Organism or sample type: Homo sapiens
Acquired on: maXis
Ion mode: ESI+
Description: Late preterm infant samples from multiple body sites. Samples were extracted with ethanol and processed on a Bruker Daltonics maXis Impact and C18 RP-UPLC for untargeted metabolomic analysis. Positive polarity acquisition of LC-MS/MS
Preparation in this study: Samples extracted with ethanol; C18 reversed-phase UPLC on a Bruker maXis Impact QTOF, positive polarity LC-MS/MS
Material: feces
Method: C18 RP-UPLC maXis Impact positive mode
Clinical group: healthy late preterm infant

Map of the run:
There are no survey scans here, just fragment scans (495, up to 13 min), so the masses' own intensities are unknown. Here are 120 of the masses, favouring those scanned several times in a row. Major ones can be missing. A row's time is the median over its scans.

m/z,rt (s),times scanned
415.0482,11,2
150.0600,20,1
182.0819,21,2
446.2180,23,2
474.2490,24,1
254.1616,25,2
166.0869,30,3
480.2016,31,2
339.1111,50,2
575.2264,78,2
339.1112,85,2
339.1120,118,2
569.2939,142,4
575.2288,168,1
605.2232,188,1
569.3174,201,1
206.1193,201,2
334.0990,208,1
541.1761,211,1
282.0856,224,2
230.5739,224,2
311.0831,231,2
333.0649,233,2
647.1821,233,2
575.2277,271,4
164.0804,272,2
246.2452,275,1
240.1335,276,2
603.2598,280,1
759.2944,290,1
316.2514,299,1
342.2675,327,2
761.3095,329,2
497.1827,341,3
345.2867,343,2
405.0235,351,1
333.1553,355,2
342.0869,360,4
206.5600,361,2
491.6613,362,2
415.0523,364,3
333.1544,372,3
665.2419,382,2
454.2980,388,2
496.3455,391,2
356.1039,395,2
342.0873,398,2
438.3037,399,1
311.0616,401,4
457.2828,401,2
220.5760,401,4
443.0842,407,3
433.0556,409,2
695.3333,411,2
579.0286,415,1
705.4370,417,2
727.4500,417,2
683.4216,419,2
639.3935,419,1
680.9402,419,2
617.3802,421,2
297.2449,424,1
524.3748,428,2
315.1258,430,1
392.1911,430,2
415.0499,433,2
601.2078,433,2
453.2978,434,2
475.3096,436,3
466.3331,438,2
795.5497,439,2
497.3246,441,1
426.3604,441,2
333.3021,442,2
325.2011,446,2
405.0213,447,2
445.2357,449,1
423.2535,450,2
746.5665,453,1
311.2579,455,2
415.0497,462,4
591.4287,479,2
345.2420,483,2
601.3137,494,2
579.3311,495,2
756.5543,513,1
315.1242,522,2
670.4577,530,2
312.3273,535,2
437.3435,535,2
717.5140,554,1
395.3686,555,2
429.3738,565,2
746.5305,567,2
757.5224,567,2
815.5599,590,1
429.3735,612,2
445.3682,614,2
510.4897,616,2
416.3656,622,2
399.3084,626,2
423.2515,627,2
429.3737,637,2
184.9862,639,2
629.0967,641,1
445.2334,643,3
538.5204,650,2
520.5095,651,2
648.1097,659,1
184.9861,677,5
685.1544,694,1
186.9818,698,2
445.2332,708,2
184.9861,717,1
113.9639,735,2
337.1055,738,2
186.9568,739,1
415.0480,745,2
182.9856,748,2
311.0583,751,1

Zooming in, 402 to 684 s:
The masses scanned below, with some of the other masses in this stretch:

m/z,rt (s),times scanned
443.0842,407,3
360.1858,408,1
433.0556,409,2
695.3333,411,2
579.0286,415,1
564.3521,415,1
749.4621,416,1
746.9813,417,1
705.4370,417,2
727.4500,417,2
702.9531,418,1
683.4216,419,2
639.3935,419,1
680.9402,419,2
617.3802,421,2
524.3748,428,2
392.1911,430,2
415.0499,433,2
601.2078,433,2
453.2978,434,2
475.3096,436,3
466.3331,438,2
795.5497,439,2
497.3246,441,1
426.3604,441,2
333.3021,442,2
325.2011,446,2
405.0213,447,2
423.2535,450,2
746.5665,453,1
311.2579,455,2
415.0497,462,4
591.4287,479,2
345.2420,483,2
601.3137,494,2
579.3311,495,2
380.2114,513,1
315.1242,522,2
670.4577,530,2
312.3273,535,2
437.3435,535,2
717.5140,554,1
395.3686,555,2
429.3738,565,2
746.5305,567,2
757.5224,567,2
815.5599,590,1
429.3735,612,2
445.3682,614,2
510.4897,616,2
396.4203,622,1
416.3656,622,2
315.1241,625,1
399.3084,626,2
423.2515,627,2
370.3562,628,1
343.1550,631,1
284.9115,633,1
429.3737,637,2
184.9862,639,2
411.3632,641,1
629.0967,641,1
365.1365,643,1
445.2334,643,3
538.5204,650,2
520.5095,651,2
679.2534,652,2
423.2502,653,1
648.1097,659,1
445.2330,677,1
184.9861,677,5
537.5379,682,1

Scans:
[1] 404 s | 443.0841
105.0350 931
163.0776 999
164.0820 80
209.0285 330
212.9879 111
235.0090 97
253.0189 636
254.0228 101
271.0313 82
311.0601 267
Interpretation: Unknown.

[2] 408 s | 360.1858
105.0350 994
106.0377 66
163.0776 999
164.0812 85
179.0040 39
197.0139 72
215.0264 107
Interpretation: [M+NH4]+ of C20H22O5; best candidate, uncertain: Di(propylene glycol) dibenzoate, CC(COCC(C)OC(=O)c1ccccc1)OC(=O)c1ccccc1. Confidence 0.62. Class: Benzene and substituted derivatives.
Structure candidates for C20H22O5 [M+NH4]+, most likely first:
- Di(propylene glycol) dibenzoate, CC(COCC(C)OC(=O)c1ccccc1)OC(=O)c1ccccc1, p=0.62
- 2-(2-benzoyloxypropoxy)propyl benzoate, CC(COC(=O)c1ccccc1)OCC(C)OC(=O)c1ccccc1, p=0.14
- 2-(1-benzoyloxypropan-2-yloxy)propyl benzoate, CC(COC(=O)c1ccccc1)OC(C)COC(=O)c1ccccc1, p=0.06
- 3-(3-benzoyloxypropoxy)propyl benzoate, O=C(OCCCOCCCOC(=O)c1ccccc1)c1ccccc1, p=0.04
- none of these, p=0.14
Assigned peaks:
- 105.0350 C7H5O+
- 163.0776 C10H11O2+

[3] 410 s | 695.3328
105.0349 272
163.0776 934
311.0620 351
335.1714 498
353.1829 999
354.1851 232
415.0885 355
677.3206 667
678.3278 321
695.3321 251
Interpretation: Candidate ion formulas, none certain: C39H46F3N2O6+, score 0.79; C41H47N2O8+, score 0.16. The first would be C39H45F3N2O6 as [M+H]+. Losses from the precursor: H2O to 677.3206.

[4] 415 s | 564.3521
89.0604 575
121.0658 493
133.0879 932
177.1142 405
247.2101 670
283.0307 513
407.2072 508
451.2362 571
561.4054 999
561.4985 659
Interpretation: Small ions: 89.0604 C4H9O2+. Often a marker: 89.0604 (polyethylene glycol unit); isomers are possible.

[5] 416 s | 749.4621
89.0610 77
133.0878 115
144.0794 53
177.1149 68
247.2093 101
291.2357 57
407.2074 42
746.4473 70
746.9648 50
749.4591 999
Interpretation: Small ions: 89.0610 C4H9O2+. Often a marker: 89.0610 (polyethylene glycol unit); isomers are possible.

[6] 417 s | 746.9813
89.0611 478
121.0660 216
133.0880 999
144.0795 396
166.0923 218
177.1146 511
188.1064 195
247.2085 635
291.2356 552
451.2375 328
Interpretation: Small ions: 89.0611 C4H9O2+. Often a marker: 89.0611 (polyethylene glycol unit); isomers are possible.

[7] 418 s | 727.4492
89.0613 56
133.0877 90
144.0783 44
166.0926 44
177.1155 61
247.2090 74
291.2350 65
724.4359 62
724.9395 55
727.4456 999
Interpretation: Small ions: 89.0613 C4H9O2+. Often a marker: 89.0613 (polyethylene glycol unit); isomers are possible.

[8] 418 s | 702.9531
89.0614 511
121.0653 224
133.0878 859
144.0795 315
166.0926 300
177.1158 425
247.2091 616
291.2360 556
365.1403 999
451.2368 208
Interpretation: Small ions: 89.0614 C4H9O2+. Often a marker: 89.0614 (polyethylene glycol unit); isomers are possible.

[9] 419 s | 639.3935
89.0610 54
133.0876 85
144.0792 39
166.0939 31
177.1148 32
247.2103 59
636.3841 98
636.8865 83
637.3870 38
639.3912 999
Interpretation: Small ions: 89.0610 C4H9O2+. Often a marker: 89.0610 (polyethylene glycol unit); isomers are possible.

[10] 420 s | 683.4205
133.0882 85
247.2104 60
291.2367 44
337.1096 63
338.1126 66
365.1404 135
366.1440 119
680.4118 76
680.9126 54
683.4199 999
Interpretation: Unassigned.

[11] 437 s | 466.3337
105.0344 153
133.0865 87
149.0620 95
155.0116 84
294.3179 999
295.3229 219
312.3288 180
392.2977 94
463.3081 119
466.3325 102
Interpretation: Probably LPE O-18:1, C23H48NO6P, as [M+H]+. A better scan would help confirm this. Confidence 0.78.
Assigned peaks:
- 105.0344 C7H5O+
- 294.3179 C20H40N+
- 312.3288 C20H42NO+
- 466.3325 precursor

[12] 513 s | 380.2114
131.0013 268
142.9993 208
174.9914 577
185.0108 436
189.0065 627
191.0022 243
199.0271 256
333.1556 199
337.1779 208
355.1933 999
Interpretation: Likely metal adduct ion. Confidence 0.60.

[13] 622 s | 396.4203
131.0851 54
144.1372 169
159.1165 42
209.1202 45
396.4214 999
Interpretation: Likely N-octadecyloctanamide, CCCCCCCCCCCCCCCCCCNC(=O)CCCCCCC or a close isomer (C26H53NO, [M+H]+). Confidence 0.72. Class: Fatty Acyls. A better scan would help confirm this.
Assigned peaks:
- 144.1372 C8H18NO+
- 396.4214 precursor

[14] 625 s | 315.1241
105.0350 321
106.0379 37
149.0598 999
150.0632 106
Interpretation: Likely Diethylene glycol dibenzoate, O=C(OCCOCCOC(=O)c1ccccc1)c1ccccc1 or a close isomer (C18H18O5, [M+H]+). Confidence 0.89.
Structure candidates for C18H18O5 [M+H]+, most likely first:
- Diethylene glycol dibenzoate, O=C(OCCOCCOC(=O)c1ccccc1)c1ccccc1, p=0.42
- none of these, p=0.58
Assigned peaks:
- 105.0350 C7H5O+

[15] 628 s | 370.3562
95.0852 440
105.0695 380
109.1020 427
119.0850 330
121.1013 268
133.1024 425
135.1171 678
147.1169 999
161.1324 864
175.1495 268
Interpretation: Tentative composition C27H45+. Confidence 0.87. Class: Steroids and steroid derivatives. What was isolated is the M+1 isotope of that ion.

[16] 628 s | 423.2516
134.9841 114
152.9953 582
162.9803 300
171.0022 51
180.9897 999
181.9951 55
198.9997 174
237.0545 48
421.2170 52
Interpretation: Likely formula C20H39O7P ([M+H]+, ion C20H40O7P+). A better scan would help confirm this. Confidence 0.81.
Structure candidates for C20H39O7P [M+H]+, most likely first:
- dibutyl 2-dibutoxyphosphorylbutanedioate, CCCCOC(=O)CC(C(=O)OCCCC)P(=O)(OCCCC)OCCCC, p=0.26
- (1,4-dioctoxy-1,4-dioxobutan-2-yl)phosphonic acid, CCCCCCCCOC(=O)CC(C(=O)OCCCCCCCC)P(=O)(O)O, p=0.10
- none of these, p=0.64
Assigned peaks:
- 134.9841 C3H4O4P+
- 152.9953 C3H6O5P+
- 162.9803 C4H4O5P+
- 180.9897 C4H6O6P+
- 198.9997 C4H8O7P+
- 237.0545 C8H14O6P+

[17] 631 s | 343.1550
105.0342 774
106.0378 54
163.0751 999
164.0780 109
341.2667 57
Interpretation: [M+H]+ of C20H22O5; best candidate, uncertain: Di(propylene glycol) dibenzoate, CC(COCC(C)OC(=O)c1ccccc1)OC(=O)c1ccccc1. Confidence 0.61. Class: Benzene and substituted derivatives.
Structure candidates for C20H22O5 [M+H]+, most likely first:
- Di(propylene glycol) dibenzoate, CC(COCC(C)OC(=O)c1ccccc1)OC(=O)c1ccccc1, p=0.61
- 2-(2-benzoyloxypropoxy)propyl benzoate, CC(COC(=O)c1ccccc1)OCC(C)OC(=O)c1ccccc1, p=0.11
- 3-(3-benzoyloxypropoxy)propyl benzoate, O=C(OCCCOCCCOC(=O)c1ccccc1)c1ccccc1, p=0.10
- 2-(1-benzoyloxypropan-2-yloxy)propyl benzoate, CC(COC(=O)c1ccccc1)OC(C)COC(=O)c1ccccc1, p=0.09
- none of these, p=0.09
Assigned peaks:
- 105.0342 C7H5O+
- 163.0751 C10H11O2+

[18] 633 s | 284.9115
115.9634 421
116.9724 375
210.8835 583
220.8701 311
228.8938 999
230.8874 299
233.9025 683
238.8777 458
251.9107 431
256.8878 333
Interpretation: Likely inorganic or metal-containing ion. Confidence 0.80.

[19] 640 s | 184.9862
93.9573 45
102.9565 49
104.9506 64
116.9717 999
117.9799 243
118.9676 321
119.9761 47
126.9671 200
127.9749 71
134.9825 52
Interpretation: Likely inorganic or metal-containing ion. Confidence 0.80.

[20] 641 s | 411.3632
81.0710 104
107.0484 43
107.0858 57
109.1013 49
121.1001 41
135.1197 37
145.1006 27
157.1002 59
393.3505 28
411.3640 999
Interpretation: The ion is C29H47O+. Confidence 0.96. Class: Steroids and steroid derivatives. A better scan would help confirm this.
Structure candidates, most likely first:
- Stigmasta-3,5-dien-7-one, CCC(CCC(C)C1CCC2C3C(=O)C=C4C=CCCC4(C)C3CCC12C)C(C)C as [M+H]+, p=0.08
- CCC(CCC(C)C1CCC2C3CC=C4CC(=O)C=CC4(C)C3CCC12C)C(C)C as [M+H]+, p=0.05
- 1alpha-Hydroxyvitamin D5, C=C1C(=CC=C2CCCC3(C)C2CCC3C(C)CCC(CC)C(C)C)CC(O)CC1O as [M+H-H2O]+, p=0.03
- none of these, p=0.84
Assigned peaks:
- 81.0710 C6H9+
- 107.0484 C7H7O+
- 107.0858 C8H11+
- 109.1013 C8H13+
- 121.1001 C9H13+
- 145.1006 C11H13+
- 157.1002 C12H13+
- 393.3505 C29H45+ (loss of H2O)
- 411.3640 precursor

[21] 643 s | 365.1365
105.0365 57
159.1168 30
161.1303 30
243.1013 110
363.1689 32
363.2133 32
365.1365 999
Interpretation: Tentatively Di(propylene glycol) dibenzoate, CC(COCC(C)OC(=O)c1ccccc1)OC(=O)c1ccccc1 or a related isomer (C20H22O5, [M+Na]+).

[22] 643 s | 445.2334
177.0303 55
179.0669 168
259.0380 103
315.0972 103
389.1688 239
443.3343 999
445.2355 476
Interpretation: Tentative composition C20H39NaO7P+.

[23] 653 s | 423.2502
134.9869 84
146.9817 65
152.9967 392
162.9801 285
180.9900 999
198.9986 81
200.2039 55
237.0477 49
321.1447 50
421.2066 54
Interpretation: [M+H]+ of C20H39O7P; best candidate, uncertain: dibutyl 2-dibutoxyphosphorylbutanedioate, CCCCOC(=O)CC(C(=O)OCCCC)P(=O)(OCCCC)OCCCC. Confidence 0.63. Class: Organic phosphonic acids and derivatives.
Structure candidates for C20H39O7P [M+H]+, most likely first:
- dibutyl 2-dibutoxyphosphorylbutanedioate, CCCCOC(=O)CC(C(=O)OCCCC)P(=O)(OCCCC)OCCCC, p=0.63
- none of these, p=0.37
Assigned peaks:
- 152.9967 C3H6O5P+
- 162.9801 C4H4O5P+
- 180.9900 C4H6O6P+
- 198.9986 C4H8O7P+
- 321.1447 C14H26O6P+

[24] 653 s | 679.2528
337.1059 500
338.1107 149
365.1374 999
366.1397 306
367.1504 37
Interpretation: Candidate ion formulas, none certain: C40H39O10+, score 0.17.

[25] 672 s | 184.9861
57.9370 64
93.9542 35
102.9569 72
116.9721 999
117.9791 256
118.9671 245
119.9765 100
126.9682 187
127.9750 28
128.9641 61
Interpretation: Likely inorganic or metal-containing ion. Confidence 0.80.

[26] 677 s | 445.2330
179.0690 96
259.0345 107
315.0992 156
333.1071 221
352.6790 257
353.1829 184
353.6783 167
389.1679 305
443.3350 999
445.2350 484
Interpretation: Tentative composition C20H39NaO7P+.

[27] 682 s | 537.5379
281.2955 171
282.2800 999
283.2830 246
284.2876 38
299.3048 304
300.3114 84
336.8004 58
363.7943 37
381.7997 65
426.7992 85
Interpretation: Tentatively N-[2-(hexadecanoylamino)ethyl]hexadecanamide, CCCCCCCCCCCCCCCC(=O)NCCNC(=O)CCCCCCCCCCCCCCC or a related isomer (C34H68N2O2, [M+H]+). Confidence 0.66. Class: Fatty Acyls.
Assigned peaks:
- 281.2955 C18H37N2+
- 282.2800 C18H36NO+
- 299.3048 C18H39N2O+

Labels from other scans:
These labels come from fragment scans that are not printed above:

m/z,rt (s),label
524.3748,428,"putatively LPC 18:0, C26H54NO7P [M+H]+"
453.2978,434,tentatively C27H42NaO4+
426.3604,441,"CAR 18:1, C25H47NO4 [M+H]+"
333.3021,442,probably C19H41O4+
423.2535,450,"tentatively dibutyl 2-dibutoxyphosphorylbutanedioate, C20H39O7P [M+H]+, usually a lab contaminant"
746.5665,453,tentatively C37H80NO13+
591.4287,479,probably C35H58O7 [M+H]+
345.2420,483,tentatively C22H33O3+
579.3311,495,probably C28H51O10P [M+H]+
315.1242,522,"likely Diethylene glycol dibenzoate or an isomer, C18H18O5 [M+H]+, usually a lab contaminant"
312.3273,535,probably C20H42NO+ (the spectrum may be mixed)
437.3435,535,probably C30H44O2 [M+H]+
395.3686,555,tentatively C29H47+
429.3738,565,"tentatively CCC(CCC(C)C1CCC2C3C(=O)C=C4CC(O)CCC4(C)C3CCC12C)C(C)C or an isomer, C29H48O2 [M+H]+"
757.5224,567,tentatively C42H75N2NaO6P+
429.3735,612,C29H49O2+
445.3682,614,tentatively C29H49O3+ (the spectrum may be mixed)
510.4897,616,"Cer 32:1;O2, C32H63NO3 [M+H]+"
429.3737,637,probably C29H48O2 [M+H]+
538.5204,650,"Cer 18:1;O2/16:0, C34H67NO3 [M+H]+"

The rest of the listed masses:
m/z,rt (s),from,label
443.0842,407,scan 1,no label
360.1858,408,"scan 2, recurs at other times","tentatively Di(propylene glycol) dibenzoate, C20H22O5 [M+NH4]+, usually a lab contaminant (perhaps background, or a peak's tail)"
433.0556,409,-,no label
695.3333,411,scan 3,no label
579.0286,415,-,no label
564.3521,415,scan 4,no label
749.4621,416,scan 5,no label
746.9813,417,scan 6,no label
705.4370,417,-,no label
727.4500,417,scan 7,no label
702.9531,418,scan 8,no label
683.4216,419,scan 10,no label
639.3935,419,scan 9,no label
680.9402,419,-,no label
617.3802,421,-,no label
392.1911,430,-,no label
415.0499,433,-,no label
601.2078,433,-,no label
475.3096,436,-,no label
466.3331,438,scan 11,"likely LPE O-18:1, C23H48NO6P [M+H]+"
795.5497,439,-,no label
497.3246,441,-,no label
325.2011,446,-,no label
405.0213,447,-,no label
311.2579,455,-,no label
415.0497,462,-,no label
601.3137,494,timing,probably [M+Na]+ of the molecule that gives 579.3311 (C28H51O10P)
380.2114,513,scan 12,probably a metal adduct ion
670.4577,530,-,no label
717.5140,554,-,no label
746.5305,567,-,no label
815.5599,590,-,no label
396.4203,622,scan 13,"likely N-octadecyloctanamide or an isomer, C26H53NO [M+H]+"
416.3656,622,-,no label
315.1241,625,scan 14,"likely Diethylene glycol dibenzoate or an isomer, C18H18O5 [M+H]+, usually a lab contaminant"
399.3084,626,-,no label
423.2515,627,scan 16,probably C20H39O7P [M+H]+
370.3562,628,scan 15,perhaps an isotope peak of C27H45+
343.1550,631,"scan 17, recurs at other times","tentatively Di(propylene glycol) dibenzoate, C20H22O5 [M+H]+, usually a lab contaminant (perhaps background, or a peak's tail)"
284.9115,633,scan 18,probably an inorganic or metal-containing ion
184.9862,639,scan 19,probably an inorganic or metal-containing ion
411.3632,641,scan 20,probably C29H47O+
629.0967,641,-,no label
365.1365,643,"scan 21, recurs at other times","tentatively Di(propylene glycol) dibenzoate or an isomer, C20H22O5 [M+Na]+, usually a lab contaminant (perhaps background, or a peak's tail)"
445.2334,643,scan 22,tentatively C20H39NaO7P+
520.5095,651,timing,probably [M+H-H2O]+ of the molecule that gives 538.5204 (Cer 18:1;O2/16:0)
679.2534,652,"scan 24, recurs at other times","no label (perhaps background, or a peak's tail)"
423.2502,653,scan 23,"tentatively dibutyl 2-dibutoxyphosphorylbutanedioate, C20H39O7P [M+H]+, usually a lab contaminant"
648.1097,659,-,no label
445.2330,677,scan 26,tentatively C20H39NaO7P+
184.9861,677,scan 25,probably an inorganic or metal-containing ion
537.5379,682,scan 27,"tentatively N-[2-(hexadecanoylamino)ethyl]hexadecanamide or an isomer, C34H68N2O2 [M+H]+, usually a lab contaminant"

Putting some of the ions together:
- At 495 s, 2 masses probably come from one molecule, C28H51O10P: 579.3311 [M+H]+ and 601.3137 [M+Na]+.
- At 650 s, 2 masses probably come from one molecule, Cer 18:1;O2/16:0 (C34H67NO3): 538.5204 [M+H]+ and 520.5095 [M+H-H2O]+.